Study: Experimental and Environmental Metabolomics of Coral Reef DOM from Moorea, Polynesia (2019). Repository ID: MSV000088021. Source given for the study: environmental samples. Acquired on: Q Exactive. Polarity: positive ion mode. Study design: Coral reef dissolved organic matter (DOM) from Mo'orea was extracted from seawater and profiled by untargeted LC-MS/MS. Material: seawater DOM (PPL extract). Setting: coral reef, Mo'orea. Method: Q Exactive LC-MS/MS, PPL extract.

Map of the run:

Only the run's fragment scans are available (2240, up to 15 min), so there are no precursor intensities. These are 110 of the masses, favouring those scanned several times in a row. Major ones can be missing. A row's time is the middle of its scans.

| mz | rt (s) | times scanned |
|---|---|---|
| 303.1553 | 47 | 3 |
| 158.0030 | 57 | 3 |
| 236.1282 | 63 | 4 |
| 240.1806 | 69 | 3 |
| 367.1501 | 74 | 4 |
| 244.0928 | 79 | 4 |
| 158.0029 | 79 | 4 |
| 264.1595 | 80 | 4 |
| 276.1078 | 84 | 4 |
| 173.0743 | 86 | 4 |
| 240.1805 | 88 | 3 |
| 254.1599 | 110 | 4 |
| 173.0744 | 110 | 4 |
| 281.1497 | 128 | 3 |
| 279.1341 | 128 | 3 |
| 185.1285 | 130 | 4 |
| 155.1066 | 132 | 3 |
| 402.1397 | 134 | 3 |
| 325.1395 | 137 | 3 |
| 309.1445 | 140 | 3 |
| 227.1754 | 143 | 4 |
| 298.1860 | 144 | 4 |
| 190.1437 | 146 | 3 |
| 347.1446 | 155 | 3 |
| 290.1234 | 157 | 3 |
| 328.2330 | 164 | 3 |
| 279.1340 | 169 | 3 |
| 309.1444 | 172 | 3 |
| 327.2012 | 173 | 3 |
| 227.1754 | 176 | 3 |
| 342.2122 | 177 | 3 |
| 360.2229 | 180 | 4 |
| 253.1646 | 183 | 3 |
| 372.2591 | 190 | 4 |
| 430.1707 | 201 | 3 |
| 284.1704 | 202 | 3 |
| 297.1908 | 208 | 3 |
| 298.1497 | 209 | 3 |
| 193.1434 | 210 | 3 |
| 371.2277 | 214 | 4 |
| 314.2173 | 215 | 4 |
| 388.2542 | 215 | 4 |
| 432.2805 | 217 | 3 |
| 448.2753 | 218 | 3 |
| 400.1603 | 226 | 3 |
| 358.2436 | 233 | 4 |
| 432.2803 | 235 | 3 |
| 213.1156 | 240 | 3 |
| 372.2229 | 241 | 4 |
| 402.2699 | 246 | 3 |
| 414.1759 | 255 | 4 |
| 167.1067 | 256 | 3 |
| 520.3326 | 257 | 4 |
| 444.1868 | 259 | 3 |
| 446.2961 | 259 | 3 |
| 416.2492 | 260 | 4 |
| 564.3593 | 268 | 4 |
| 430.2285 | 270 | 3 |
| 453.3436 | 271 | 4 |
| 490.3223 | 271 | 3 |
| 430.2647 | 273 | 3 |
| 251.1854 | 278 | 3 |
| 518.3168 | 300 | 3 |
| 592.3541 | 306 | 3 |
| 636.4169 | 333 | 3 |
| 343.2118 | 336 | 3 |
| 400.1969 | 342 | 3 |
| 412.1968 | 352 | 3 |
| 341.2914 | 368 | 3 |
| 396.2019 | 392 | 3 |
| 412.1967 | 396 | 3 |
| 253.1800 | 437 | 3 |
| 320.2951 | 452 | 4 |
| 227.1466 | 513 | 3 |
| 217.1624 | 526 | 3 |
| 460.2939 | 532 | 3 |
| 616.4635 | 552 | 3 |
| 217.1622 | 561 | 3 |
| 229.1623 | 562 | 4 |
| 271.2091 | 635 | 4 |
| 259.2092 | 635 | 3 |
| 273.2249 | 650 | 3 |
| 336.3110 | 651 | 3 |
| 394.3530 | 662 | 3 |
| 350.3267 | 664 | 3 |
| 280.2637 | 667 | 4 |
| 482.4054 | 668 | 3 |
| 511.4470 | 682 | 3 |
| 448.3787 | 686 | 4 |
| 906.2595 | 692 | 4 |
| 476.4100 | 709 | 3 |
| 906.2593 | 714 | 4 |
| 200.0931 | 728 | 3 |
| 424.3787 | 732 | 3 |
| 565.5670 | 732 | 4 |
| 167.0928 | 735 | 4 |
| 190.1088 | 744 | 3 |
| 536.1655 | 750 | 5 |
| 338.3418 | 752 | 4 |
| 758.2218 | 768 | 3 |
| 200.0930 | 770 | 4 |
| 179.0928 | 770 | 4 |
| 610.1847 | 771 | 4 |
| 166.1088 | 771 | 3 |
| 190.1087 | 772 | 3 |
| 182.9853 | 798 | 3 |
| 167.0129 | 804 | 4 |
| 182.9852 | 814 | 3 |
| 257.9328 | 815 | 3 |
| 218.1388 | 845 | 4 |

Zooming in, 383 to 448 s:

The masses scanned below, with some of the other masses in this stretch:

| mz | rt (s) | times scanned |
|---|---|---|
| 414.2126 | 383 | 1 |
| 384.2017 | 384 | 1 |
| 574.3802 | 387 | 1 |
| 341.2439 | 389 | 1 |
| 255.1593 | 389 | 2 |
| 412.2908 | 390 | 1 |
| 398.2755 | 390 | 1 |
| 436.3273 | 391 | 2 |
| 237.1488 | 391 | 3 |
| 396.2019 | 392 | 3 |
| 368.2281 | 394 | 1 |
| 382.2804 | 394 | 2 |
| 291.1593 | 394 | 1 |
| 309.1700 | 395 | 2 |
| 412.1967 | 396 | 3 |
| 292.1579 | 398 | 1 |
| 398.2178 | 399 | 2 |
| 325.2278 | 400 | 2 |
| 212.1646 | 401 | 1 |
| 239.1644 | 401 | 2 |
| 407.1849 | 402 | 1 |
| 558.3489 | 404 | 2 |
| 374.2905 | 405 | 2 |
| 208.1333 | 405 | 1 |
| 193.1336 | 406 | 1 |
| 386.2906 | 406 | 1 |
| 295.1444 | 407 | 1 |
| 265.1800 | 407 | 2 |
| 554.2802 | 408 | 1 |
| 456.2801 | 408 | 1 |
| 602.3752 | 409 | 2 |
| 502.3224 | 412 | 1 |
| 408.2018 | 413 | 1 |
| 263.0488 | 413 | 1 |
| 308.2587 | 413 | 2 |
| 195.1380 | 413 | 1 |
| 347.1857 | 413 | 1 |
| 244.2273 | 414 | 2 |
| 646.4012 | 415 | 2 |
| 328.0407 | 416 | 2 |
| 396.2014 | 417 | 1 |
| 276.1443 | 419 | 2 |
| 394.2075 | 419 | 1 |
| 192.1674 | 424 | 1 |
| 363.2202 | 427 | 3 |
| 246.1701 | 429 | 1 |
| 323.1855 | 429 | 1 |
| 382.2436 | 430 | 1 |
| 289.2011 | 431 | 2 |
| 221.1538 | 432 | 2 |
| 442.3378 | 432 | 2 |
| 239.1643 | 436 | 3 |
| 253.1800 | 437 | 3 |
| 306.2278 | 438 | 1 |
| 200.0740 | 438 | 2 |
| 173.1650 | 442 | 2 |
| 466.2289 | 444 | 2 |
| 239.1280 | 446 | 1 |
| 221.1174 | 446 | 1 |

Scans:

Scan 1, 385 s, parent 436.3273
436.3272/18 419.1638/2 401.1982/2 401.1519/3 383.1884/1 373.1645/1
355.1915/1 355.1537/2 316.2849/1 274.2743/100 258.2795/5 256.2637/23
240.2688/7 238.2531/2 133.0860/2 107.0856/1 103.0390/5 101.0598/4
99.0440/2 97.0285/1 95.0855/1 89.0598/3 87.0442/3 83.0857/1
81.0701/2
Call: C22H46NO7+; most likely C22H45NO7 as [M+H]+. No structure assigned. (p = 0.86).
Fragment ions:
  101.0598 C5H9O2+
  103.0390 C4H7O3+
  240.2688 C16H34N+
  256.2637 C16H34NO+
  258.2795 C16H36NO+
  274.2743 C16H36NO2+
  436.3272 C22H46NO7+ (precursor)

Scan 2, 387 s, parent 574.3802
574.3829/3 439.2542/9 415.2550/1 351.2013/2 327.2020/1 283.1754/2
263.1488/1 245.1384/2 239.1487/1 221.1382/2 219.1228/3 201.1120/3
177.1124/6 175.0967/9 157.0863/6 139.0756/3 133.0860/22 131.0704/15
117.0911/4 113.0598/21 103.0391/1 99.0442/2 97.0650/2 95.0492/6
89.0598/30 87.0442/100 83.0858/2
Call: C26H56NO12+; most likely C26H52O12 as [M+NH4]+. No structure assigned. (p = 0.97).
Ranked candidates for C26H52O12 [M+NH4]+:
  CCCCOCCOCCOCCOCCOCCOCCOCCOCCOCCOCCOC(C)=O, p=0.11
  something else, p=0.89
Fragment ions:
  87.0442 C4H7O2+
  89.0598 C4H9O2+
  95.0492 C6H7O+
  113.0598 C6H9O2+
  117.0911 C6H13O2+
  131.0704 C6H11O3+
  133.0860 C6H13O3+
  157.0863 C8H13O3+
  175.0967 C8H15O4+
  177.1124 C8H17O4+
  574.3829 C26H56NO12+ (precursor)

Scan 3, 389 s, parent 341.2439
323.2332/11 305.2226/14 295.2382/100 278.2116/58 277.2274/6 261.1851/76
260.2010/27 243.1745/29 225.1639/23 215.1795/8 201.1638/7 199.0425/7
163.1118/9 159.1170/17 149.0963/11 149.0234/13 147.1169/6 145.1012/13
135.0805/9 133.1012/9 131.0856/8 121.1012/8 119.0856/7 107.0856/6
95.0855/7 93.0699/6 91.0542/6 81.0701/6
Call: The ion is C18H33N2O4+. (p = 0.99).
Fragment ions:
  81.0701 C6H9+
  91.0542 C7H7+
  93.0699 C7H9+
  95.0855 C7H11+
  107.0856 C8H11+
  119.0856 C9H11+
  121.1012 C9H13+
  131.0856 C10H11+
  133.1012 C10H13+
  135.0805 C9H11O+
  145.1012 C11H13+
  147.1169 C11H15+
  149.0234 C8H5O3+
  149.0963 C10H13O+
  159.1170 C12H15+
  163.1118 C11H15O+
  201.1638 C15H21+
  215.1795 C16H23+
  225.1639 C17H21+
  243.1745 C17H23O+
  260.2010 C17H26NO+
  261.1851 C17H25O2+
  277.2274 C17H29N2O+ (loss of CH2O2 + H2O)
  278.2116 C17H28NO2+ (loss of CH5NO2)
  295.2382 C17H31N2O2+ (loss of CH2O2)
  305.2226 C18H29N2O2+ (loss of 2 H2O)
  323.2332 C18H31N2O3+ (loss of H2O)

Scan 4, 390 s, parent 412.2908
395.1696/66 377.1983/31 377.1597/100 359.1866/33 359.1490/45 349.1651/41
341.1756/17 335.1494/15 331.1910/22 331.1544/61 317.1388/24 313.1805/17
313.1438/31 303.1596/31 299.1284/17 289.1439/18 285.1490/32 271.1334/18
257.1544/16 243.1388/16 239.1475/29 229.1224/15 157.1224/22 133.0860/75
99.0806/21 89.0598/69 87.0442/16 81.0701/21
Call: Ion formula probably C19H42NO8+. This spectrum alone may not be enough to confirm it. Some main peaks are unassigned, so the spectrum may be mixed.

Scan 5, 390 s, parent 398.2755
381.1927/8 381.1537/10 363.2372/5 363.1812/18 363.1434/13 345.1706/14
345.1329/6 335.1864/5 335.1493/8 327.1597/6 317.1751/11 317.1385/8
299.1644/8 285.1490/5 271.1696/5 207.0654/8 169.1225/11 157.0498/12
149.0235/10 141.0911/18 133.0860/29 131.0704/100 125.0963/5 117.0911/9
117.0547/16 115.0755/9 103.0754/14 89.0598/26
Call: C18H40NO8+; most likely C18H36O8 as [M+NH4]+. No structure assigned. (p = 0.92).
Fragment ions:
  89.0598 C4H9O2+
  103.0754 C5H11O2+
  115.0755 C6H11O2+
  117.0547 C5H9O3+
  117.0911 C6H13O2+
  125.0963 C8H13O+
  131.0704 C6H11O3+
  133.0860 C6H13O3+
  141.0911 C8H13O2+
  149.0235 C8H5O3+
  157.0498 C7H9O4+
  169.1225 C10H17O2+
  363.2372 C18H35O7+ (loss of H2O + NH3)

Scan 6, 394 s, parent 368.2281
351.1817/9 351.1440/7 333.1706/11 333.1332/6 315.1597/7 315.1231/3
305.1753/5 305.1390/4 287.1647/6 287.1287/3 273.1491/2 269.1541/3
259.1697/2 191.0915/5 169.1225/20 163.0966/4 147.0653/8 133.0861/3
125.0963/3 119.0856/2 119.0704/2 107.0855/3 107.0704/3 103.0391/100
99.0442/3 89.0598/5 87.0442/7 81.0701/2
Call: C16H34NO8+; most likely C16H30O8 as [M+NH4]+. No structure assigned. (p = 0.83).
Fragment ions:
  87.0442 C4H7O2+
  89.0598 C4H9O2+
  103.0391 C4H7O3+
  147.0653 C6H11O4+
  169.1225 C10H17O2+
  191.0915 C8H15O5+

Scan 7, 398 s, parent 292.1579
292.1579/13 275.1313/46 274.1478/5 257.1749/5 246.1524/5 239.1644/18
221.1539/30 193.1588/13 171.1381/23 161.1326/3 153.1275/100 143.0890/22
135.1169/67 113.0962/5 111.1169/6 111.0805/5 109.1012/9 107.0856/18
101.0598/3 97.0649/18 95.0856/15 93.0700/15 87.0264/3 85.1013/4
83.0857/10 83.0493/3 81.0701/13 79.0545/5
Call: The ion is C13H26NO4S+. (p = 0.99).
Fragment ions:
  79.0545 C6H7+
  81.0701 C6H9+
  83.0857 C6H11+
  93.0700 C7H9+
  95.0856 C7H11+
  97.0649 C6H9O+
  107.0856 C8H11+
  109.1012 C8H13+
  111.0805 C7H11O+
  111.1169 C8H15+
  113.0962 C7H13O+
  135.1169 C10H15+
  143.0890 C8H15S+
  153.1275 C10H17O+
  171.1381 C10H19O2+
  193.1588 C13H21O+
  246.1524 C12H24NO2S+ (loss of CH2O2)
  274.1478 C13H24NO3S+ (loss of H2O)
  275.1313 C13H23O4S+ (loss of NH3)
  292.1579 C13H26NO4S+ (precursor)

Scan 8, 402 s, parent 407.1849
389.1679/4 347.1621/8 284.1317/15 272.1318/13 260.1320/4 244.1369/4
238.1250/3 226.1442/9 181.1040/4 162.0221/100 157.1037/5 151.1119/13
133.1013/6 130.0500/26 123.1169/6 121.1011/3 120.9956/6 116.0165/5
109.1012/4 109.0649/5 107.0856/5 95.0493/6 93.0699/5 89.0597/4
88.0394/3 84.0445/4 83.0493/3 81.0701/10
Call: Tentative formulas, best first: C17H31N2O7S+, score 0.55. Under C17H31N2O7S+: assigned ions: 284.1317 C14H22NO3S+, 272.1318 C13H22NO3S+, 244.1369 C12H22NO2S+, 226.1442 C12H20NO3+, 181.1040 C11H17S+, 162.0221 C5H8NO3S+, 151.1119 C10H15O+, 133.1013 C10H13+, 130.0500 C5H8NO3+, 123.1169 C9H15+, 120.9956 C3H5O3S+, 116.0165 C4H6NOS+, 109.0649 C7H9O+, 107.0856 C8H11+, 95.0493 C6H7O+, 93.0699 C7H9+, 84.0445 C4H6NO+, 81.0701 C6H9+. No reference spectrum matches.

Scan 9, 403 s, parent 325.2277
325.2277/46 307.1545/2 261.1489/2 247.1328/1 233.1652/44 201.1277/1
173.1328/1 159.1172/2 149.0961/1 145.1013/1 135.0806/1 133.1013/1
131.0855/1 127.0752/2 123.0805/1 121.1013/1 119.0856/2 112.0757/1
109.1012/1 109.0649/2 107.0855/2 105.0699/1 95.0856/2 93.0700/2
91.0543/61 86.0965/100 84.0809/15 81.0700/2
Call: Level 2: Denatonium | C21H29N2O | [M]+ | CC[N+](CC)(CC(=O)Nc1c(C)cccc1C)Cc1ccccc1.
Fragment ions:
  84.0809 C5H10N+
  86.0965 C5H12N+
  91.0543 C7H7+ benzyl/tropylium
  112.0757 C6H10NO+
  233.1652 C14H21N2O+ (loss of C7H8)
  325.2277 C21H29N2O+ (precursor)

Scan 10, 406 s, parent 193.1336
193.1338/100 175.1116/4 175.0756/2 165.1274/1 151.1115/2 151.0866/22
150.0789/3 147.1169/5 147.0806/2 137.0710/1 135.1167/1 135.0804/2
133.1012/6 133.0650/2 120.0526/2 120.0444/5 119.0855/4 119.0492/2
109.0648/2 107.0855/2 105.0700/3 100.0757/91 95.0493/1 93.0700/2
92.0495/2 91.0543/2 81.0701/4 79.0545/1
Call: C11H17N2O+; most likely C11H16N2O as [M+H]+. No structure assigned. (p = 0.91).
Fragment ions:
  81.0701 C6H9+
  100.0757 C5H10NO+ (loss of C6H7N)
  119.0855 C9H11+ (loss of C2H6N2O)
  120.0444 C7H6NO+ (loss of C4H11N)
  133.1012 C10H13+ (loss of CH4N2O)
  151.0866 C8H11N2O+ (loss of C3H6)
  193.1338 C11H17N2O+ (precursor)

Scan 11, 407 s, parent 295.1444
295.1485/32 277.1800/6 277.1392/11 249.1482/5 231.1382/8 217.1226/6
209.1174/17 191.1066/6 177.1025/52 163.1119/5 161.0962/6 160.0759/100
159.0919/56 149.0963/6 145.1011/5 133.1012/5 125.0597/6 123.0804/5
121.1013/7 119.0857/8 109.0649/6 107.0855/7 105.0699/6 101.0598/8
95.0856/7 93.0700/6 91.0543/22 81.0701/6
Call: C18H19N2O2+; most likely C18H18N2O2 as [M+H]+. No structure assigned. (p = 0.95).
Ranked candidates for C18H18N2O2 [M+H]+:
  O=C(Cc1ccccc1)NCCc1c[nH]c2ccc(O)cc12 (in silico), p=0.06
  N-[2-(2-oxo-1,3-dihydroindol-3-yl)ethyl]-2-phenylacetamide, O=C(Cc1ccccc1)NCCC1C(=O)Nc2ccccc21, p=0.04
  something else, p=0.90
Fragment ions:
  81.0701 C6H9+
  91.0543 C7H7+
  93.0700 C7H9+
  95.0856 C7H11+
  101.0598 C5H9O2+
  105.0699 C8H9+
  107.0855 C8H11+
  109.0649 C7H9O+
  119.0857 C9H11+
  121.1013 C9H13+
  123.0804 C8H11O+
  125.0597 C7H9O2+
  133.1012 C10H13+
  145.1011 C11H13+
  149.0963 C10H13O+
  159.0919 C10H11N2+
  160.0759 C10H10NO+
  163.1119 C11H15O+
  177.1025 C10H13N2O+
  191.1066 C12H15O2+
  217.1226 C14H17O2+ (loss of C4H2N2)

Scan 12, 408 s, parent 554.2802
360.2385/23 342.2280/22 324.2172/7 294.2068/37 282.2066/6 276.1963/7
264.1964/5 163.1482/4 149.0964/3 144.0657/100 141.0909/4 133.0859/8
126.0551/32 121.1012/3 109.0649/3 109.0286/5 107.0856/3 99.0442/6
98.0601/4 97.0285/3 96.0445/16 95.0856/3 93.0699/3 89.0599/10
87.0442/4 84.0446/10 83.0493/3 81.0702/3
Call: C24H44NO13+; most likely C24H43NO13 as [M+H]+. No structure assigned. (p = 0.86).
Fragment ions:
  84.0446 C4H6NO+
  87.0442 C4H7O2+
  89.0599 C4H9O2+
  96.0445 C5H6NO+
  98.0601 C5H8NO+
  99.0442 C5H7O2+
  109.0286 C6H5O2+
  126.0551 C6H8NO2+
  133.0859 C6H13O3+
  144.0657 C6H10NO3+
  264.1964 C16H26NO2+
  276.1963 C17H26NO2+
  282.2066 C16H28NO3+
  294.2068 C17H28NO3+
  324.2172 C18H30NO4+
  342.2280 C18H32NO5+
  360.2385 C18H34NO6+

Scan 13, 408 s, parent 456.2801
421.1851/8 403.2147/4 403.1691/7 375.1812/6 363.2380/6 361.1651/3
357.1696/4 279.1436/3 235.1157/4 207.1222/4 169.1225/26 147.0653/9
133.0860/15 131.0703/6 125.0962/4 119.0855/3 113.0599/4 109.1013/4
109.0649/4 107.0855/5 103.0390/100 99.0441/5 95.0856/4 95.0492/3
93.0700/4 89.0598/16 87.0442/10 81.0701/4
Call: C20H42NO10+; most likely C20H38O10 as [M+NH4]+. No structure assigned. (p = 0.85).
Fragment ions:
  87.0442 C4H7O2+
  89.0598 C4H9O2+
  99.0441 C5H7O2+
  103.0390 C4H7O3+
  107.0855 C8H11+
  109.0649 C7H9O+
  109.1013 C8H13+
  131.0703 C6H11O3+
  133.0860 C6H13O3+
  147.0653 C6H11O4+
  169.1225 C10H17O2+
  363.2380 C18H35O7+ (loss of C2H7NO3)

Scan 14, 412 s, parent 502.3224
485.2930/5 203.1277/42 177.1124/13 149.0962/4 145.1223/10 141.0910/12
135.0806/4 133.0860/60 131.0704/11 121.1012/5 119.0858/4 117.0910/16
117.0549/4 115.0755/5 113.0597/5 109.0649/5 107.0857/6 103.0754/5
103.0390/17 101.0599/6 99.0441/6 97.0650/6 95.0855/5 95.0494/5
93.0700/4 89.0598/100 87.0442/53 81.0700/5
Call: C22H48NO11+; most likely C22H44O11 as [M+NH4]+. No structure assigned. (p = 0.98). Likely class: Carboxylic acids and derivatives.
Fragment ions:
  81.0700 C6H9+
  87.0442 C4H7O2+
  89.0598 C4H9O2+
  93.0700 C7H9+
  95.0494 C6H7O+
  95.0855 C7H11+
  97.0650 C6H9O+
  99.0441 C5H7O2+
  101.0599 C5H9O2+
  103.0390 C4H7O3+
  103.0754 C5H11O2+
  107.0857 C8H11+
  109.0649 C7H9O+
  113.0597 C6H9O2+
  115.0755 C6H11O2+
  117.0549 C5H9O3+
  117.0910 C6H13O2+
  119.0858 C9H11+
  121.1012 C9H13+
  131.0704 C6H11O3+
  133.0860 C6H13O3+
  135.0806 C9H11O+
  141.0910 C8H13O2+
  145.1223 C8H17O2+
  177.1124 C8H17O4+
  203.1277 C10H19O4+

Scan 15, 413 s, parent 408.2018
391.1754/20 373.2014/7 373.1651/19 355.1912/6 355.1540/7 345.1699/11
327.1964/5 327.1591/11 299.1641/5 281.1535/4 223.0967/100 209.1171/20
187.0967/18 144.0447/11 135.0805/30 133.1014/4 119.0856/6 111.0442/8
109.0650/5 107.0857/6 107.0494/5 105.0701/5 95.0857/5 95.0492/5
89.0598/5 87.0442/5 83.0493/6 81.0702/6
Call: C21H30NO7+; most likely C21H26O7 as [M+NH4]+. No structure assigned. (p = 0.98).
Ranked candidates for C21H26O7 [M+NH4]+:
  CC(C)(c1ccc(OCC(O)CO)cc1)c1ccc(OCC(O)C(=O)O)cc1 (in silico), p=0.10
  something else, p=0.90
Fragment ions:
  81.0702 C6H9+
  83.0493 C5H7O+
  87.0442 C4H7O2+
  89.0598 C4H9O2+
  95.0492 C6H7O+
  95.0857 C7H11+
  105.0701 C8H9+
  107.0494 C7H7O+
  107.0857 C8H11+
  109.0650 C7H9O+
  111.0442 C6H7O2+
  119.0856 C9H11+
  133.1014 C10H13+
  135.0805 C9H11O+
  187.0967 C9H15O4+
  209.1171 C12H17O3+
  223.0967 C12H15O4+
  281.1535 C19H21O2+
  299.1641 C19H23O3+
  327.1591 C20H23O4+
  345.1699 C20H25O5+ (loss of CH5NO2)
  355.1540 C21H23O5+ (loss of 2 H2O + NH3)
  373.1651 C21H25O6+ (loss of H2O + NH3)
  391.1754 C21H27O7+ (loss of NH3)

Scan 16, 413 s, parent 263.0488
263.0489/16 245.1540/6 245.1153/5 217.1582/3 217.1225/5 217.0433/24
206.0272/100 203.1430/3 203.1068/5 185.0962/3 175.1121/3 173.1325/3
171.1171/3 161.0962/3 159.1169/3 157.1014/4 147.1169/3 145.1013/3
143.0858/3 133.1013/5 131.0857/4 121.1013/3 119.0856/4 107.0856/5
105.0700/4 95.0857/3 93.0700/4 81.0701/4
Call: Ion formula probably C12H11N2O3S+. (p = 0.73).
Fragment ions:
  206.0272 C10H8NO2S+ (loss of C2H3NO)
  217.0433 C11H9N2OS+ (loss of CH2O2)
  263.0489 C12H11N2O3S+ (precursor)

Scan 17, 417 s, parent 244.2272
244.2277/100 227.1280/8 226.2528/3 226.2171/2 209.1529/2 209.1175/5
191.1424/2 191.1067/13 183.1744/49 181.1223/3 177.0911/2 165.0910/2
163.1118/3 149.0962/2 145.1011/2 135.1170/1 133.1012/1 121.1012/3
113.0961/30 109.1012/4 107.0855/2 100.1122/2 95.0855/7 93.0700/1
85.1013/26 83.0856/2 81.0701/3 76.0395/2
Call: The ion is C14H30NO2+. (p = 0.99).
Fragment ions:
  76.0395 C2H6NO2+
  81.0701 C6H9+
  85.1013 C6H13+
  95.0855 C7H11+
  109.1012 C8H13+
  113.0961 C7H13O+
  121.1012 C9H13+
  183.1744 C12H23O+ (loss of C2H7NO)
  244.2277 C14H30NO2+ (precursor)

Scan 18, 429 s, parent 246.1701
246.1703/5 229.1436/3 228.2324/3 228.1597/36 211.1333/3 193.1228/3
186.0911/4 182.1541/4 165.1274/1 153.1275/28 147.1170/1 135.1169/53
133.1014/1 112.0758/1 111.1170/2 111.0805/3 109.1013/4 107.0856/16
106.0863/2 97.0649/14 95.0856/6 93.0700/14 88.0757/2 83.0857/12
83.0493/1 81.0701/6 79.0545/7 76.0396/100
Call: Level 2: 3-hydroxydecanoyl glycine | C12H23NO4 | [M+H]+ | OC(=O)CNC(=O)CC(O)CCCCCCC.
Fragment ions:
  76.0396 C2H6NO2+
  79.0545 C6H7+
  81.0701 C6H9+
  83.0493 C5H7O+
  83.0857 C6H11+
  93.0700 C7H9+
  95.0856 C7H11+
  97.0649 C6H9O+
  107.0856 C8H11+
  109.1013 C8H13+
  111.0805 C7H11O+
  111.1170 C8H15+
  112.0758 C6H10NO+
  135.1169 C10H15+
  153.1275 C10H17O+ (loss of C2H7NO3)
  182.1541 C11H20NO+ (loss of CH2O2 + H2O)
  228.1597 C12H22NO3+ (loss of H2O)
  246.1703 C12H24NO4+ (precursor)

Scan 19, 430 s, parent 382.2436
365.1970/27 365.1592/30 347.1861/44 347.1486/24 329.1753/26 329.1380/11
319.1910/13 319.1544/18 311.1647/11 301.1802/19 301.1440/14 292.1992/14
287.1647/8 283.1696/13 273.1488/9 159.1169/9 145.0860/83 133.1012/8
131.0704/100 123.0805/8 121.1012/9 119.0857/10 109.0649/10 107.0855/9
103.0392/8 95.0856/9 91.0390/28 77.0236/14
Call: C17H36NO8+; most likely C17H32O8 as [M+NH4]+. No structure assigned. Some main peaks are unassigned, so the spectrum may be mixed.

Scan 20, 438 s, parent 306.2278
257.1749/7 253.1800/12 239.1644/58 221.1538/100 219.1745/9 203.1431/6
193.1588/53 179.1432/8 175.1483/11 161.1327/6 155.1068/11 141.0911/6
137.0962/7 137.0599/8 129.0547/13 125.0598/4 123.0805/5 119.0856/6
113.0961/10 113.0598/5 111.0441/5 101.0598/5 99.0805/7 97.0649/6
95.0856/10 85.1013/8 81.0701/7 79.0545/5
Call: C15H32NO5+; most likely C15H28O5 as [M+NH4]+. No structure assigned. (p = 0.96).
Fragment ions:
  79.0545 C6H7+
  81.0701 C6H9+
  85.1013 C6H13+
  95.0856 C7H11+
  97.0649 C6H9O+
  99.0805 C6H11O+
  101.0598 C5H9O2+
  111.0441 C6H7O2+
  113.0598 C6H9O2+
  113.0961 C7H13O+
  119.0856 C9H11+
  123.0805 C8H11O+
  125.0598 C7H9O2+
  129.0547 C6H9O3+
  137.0599 C8H9O2+
  137.0962 C9H13O+
  141.0911 C8H13O2+
  155.1068 C9H15O2+
  161.1327 C12H17+
  175.1483 C13H19+
  179.1432 C12H19O+
  193.1588 C13H21O+
  203.1431 C14H19O+
  221.1538 C14H21O2+
  239.1644 C14H23O3+
  253.1800 C15H25O3+ (loss of 2 H2O + NH3)
  257.1749 C14H25O4+

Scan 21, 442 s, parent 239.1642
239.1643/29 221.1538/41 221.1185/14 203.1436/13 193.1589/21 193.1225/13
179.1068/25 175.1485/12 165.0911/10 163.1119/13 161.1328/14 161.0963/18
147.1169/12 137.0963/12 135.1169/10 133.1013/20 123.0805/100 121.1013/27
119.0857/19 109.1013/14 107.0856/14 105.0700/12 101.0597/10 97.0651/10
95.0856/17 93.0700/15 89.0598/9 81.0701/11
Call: C14H23O3+; most likely C14H22O3 as [M+H]+. No structure assigned. (p = 0.88).
Fragment ions:
  81.0701 C6H9+
  93.0700 C7H9+
  95.0856 C7H11+
  97.0651 C6H9O+
  101.0597 C5H9O2+
  105.0700 C8H9+
  107.0856 C8H11+
  109.1013 C8H13+
  119.0857 C9H11+
  121.1013 C9H13+
  123.0805 C8H11O+
  133.1013 C10H13+
  135.1169 C10H15+
  137.0963 C9H13O+
  147.1169 C11H15+ (loss of C3H8O3)
  161.0963 C11H13O+
  161.1328 C12H17+ (loss of C2H6O3)
  163.1119 C11H15O+ (loss of C3H8O2)
  165.0911 C10H13O2+ (loss of C4H10O)
  175.1485 C13H19+ (loss of CH2O2 + H2O)
  179.1068 C11H15O2+ (loss of C3H8O)
  193.1225 C12H17O2+ (loss of C2H6O)
  193.1589 C13H21O+ (loss of CH2O2)
  203.1436 C14H19O+ (loss of 2 H2O)
  221.1538 C14H21O2+ (loss of H2O)
  239.1643 C14H23O3+ (precursor)

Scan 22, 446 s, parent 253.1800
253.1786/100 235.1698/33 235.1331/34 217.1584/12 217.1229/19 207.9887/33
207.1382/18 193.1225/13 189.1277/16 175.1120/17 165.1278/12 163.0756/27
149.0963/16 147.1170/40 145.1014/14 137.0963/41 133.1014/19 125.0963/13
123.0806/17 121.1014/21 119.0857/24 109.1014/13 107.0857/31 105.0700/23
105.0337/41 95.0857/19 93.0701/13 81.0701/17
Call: Elutes with scan 20, and together they fit one molecule, C15H28O5, as [M+NH4]+ there and [M+H-2H2O]+ here. That would make the ion C15H25O3+.
Fragment ions:
  81.0701 C6H9+
  93.0701 C7H9+
  95.0857 C7H11+
  105.0337 C7H5O+
  105.0700 C8H9+
  107.0857 C8H11+
  109.1014 C8H13+
  119.0857 C9H11+
  121.1014 C9H13+
  123.0806 C8H11O+
  125.0963 C8H13O+
  133.1014 C10H13+
  137.0963 C9H13O+
  147.1170 C11H15+
  149.0963 C10H13O+
  165.1278 C11H17O+ (loss of C4H8O2)
  175.1120 C12H15O+
  189.1277 C13H17O+
  193.1225 C12H17O2+ (loss of C3H8O)
  207.1382 C13H19O2+ (loss of C2H6O)
  217.1584 C15H21O+ (loss of 2 H2O)
  235.1698 C15H23O2+ (loss of H2O)
  253.1786 C15H25O3+ (precursor)

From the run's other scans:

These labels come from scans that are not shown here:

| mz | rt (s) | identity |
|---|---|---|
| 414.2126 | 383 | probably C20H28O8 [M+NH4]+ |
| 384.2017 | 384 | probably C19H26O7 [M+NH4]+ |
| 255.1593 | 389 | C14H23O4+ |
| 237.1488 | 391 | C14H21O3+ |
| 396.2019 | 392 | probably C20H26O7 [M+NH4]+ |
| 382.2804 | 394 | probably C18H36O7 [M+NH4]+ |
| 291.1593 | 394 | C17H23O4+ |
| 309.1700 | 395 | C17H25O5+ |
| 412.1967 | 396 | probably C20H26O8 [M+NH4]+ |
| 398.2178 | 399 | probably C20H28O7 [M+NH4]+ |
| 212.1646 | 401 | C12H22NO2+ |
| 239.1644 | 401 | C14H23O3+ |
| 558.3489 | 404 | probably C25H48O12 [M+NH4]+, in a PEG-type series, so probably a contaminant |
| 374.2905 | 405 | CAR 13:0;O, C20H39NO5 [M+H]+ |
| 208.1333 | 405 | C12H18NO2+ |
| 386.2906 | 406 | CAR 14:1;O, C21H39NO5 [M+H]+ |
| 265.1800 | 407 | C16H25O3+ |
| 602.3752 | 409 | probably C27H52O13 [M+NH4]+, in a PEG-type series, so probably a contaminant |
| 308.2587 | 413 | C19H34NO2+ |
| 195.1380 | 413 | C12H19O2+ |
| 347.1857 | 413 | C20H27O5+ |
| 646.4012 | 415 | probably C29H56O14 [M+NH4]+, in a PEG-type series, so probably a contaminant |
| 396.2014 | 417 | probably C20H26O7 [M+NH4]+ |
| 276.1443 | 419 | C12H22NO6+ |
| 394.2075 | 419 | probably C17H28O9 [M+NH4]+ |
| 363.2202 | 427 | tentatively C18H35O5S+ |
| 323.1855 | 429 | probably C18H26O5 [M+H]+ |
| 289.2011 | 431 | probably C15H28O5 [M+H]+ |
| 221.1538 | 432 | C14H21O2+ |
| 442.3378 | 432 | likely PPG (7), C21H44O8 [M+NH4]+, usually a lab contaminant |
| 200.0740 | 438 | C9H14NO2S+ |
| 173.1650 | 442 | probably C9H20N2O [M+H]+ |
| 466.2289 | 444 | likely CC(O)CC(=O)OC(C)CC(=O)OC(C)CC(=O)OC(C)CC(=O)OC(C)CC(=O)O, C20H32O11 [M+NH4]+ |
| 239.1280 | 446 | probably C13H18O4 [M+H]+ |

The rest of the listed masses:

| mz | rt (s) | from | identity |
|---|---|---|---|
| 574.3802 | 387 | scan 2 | probably C26H52O12 [M+NH4]+, in a PEG-type series, so probably a contaminant |
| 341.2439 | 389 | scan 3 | C18H33N2O4+ |
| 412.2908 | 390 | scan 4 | tentatively C19H42NO8+ (the spectrum may be mixed) |
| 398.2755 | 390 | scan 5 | probably C18H36O8 [M+NH4]+, in a PEG-type series, so probably a contaminant |
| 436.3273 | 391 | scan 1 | probably C22H45NO7 [M+H]+ |
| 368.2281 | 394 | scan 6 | probably C16H30O8 [M+NH4]+ |
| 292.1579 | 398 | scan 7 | C13H26NO4S+ |
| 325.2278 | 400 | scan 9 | putatively Denatonium, C21H29N2O [M]+, usually a lab contaminant |
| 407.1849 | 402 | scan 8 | unassigned |
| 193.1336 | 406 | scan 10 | probably C11H16N2O [M+H]+ |
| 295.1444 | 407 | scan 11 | probably C18H18N2O2 [M+H]+ |
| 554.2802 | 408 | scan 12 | probably C24H43NO13 [M+H]+ |
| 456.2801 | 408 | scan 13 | probably C20H38O10 [M+NH4]+ |
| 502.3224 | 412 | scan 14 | probably C22H44O11 [M+NH4]+ |
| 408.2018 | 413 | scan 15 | probably C21H26O7 [M+NH4]+ |
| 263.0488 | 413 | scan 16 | tentatively C12H11N2O3S+ |
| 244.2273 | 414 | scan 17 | C14H30NO2+ |
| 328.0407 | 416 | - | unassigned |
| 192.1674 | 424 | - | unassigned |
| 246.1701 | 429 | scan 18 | putatively 3-hydroxydecanoyl glycine, C12H23NO4 [M+H]+ |
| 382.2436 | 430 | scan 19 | probably C17H32O8 [M+NH4]+ (the spectrum may be mixed) |
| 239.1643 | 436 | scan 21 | probably C14H22O3 [M+H]+ |
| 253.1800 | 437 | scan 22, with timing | probably [M+H-2H2O]+ of the molecule that gives 306.2278 (C15H28O5) |
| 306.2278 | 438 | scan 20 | probably C15H28O5 [M+NH4]+ |
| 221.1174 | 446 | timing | probably [M+H-H2O]+ of the molecule that gives 239.1280 (C13H18O4) |

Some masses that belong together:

- At 438 s, 2 masses probably come from one molecule, C15H28O5: 306.2278 [M+NH4]+ and 253.1800 [M+H-2H2O]+.
- At 446 s, 2 masses probably come from one molecule, C13H18O4: 239.1280 [M+H]+ and 221.1174 [M+H-H2O]+.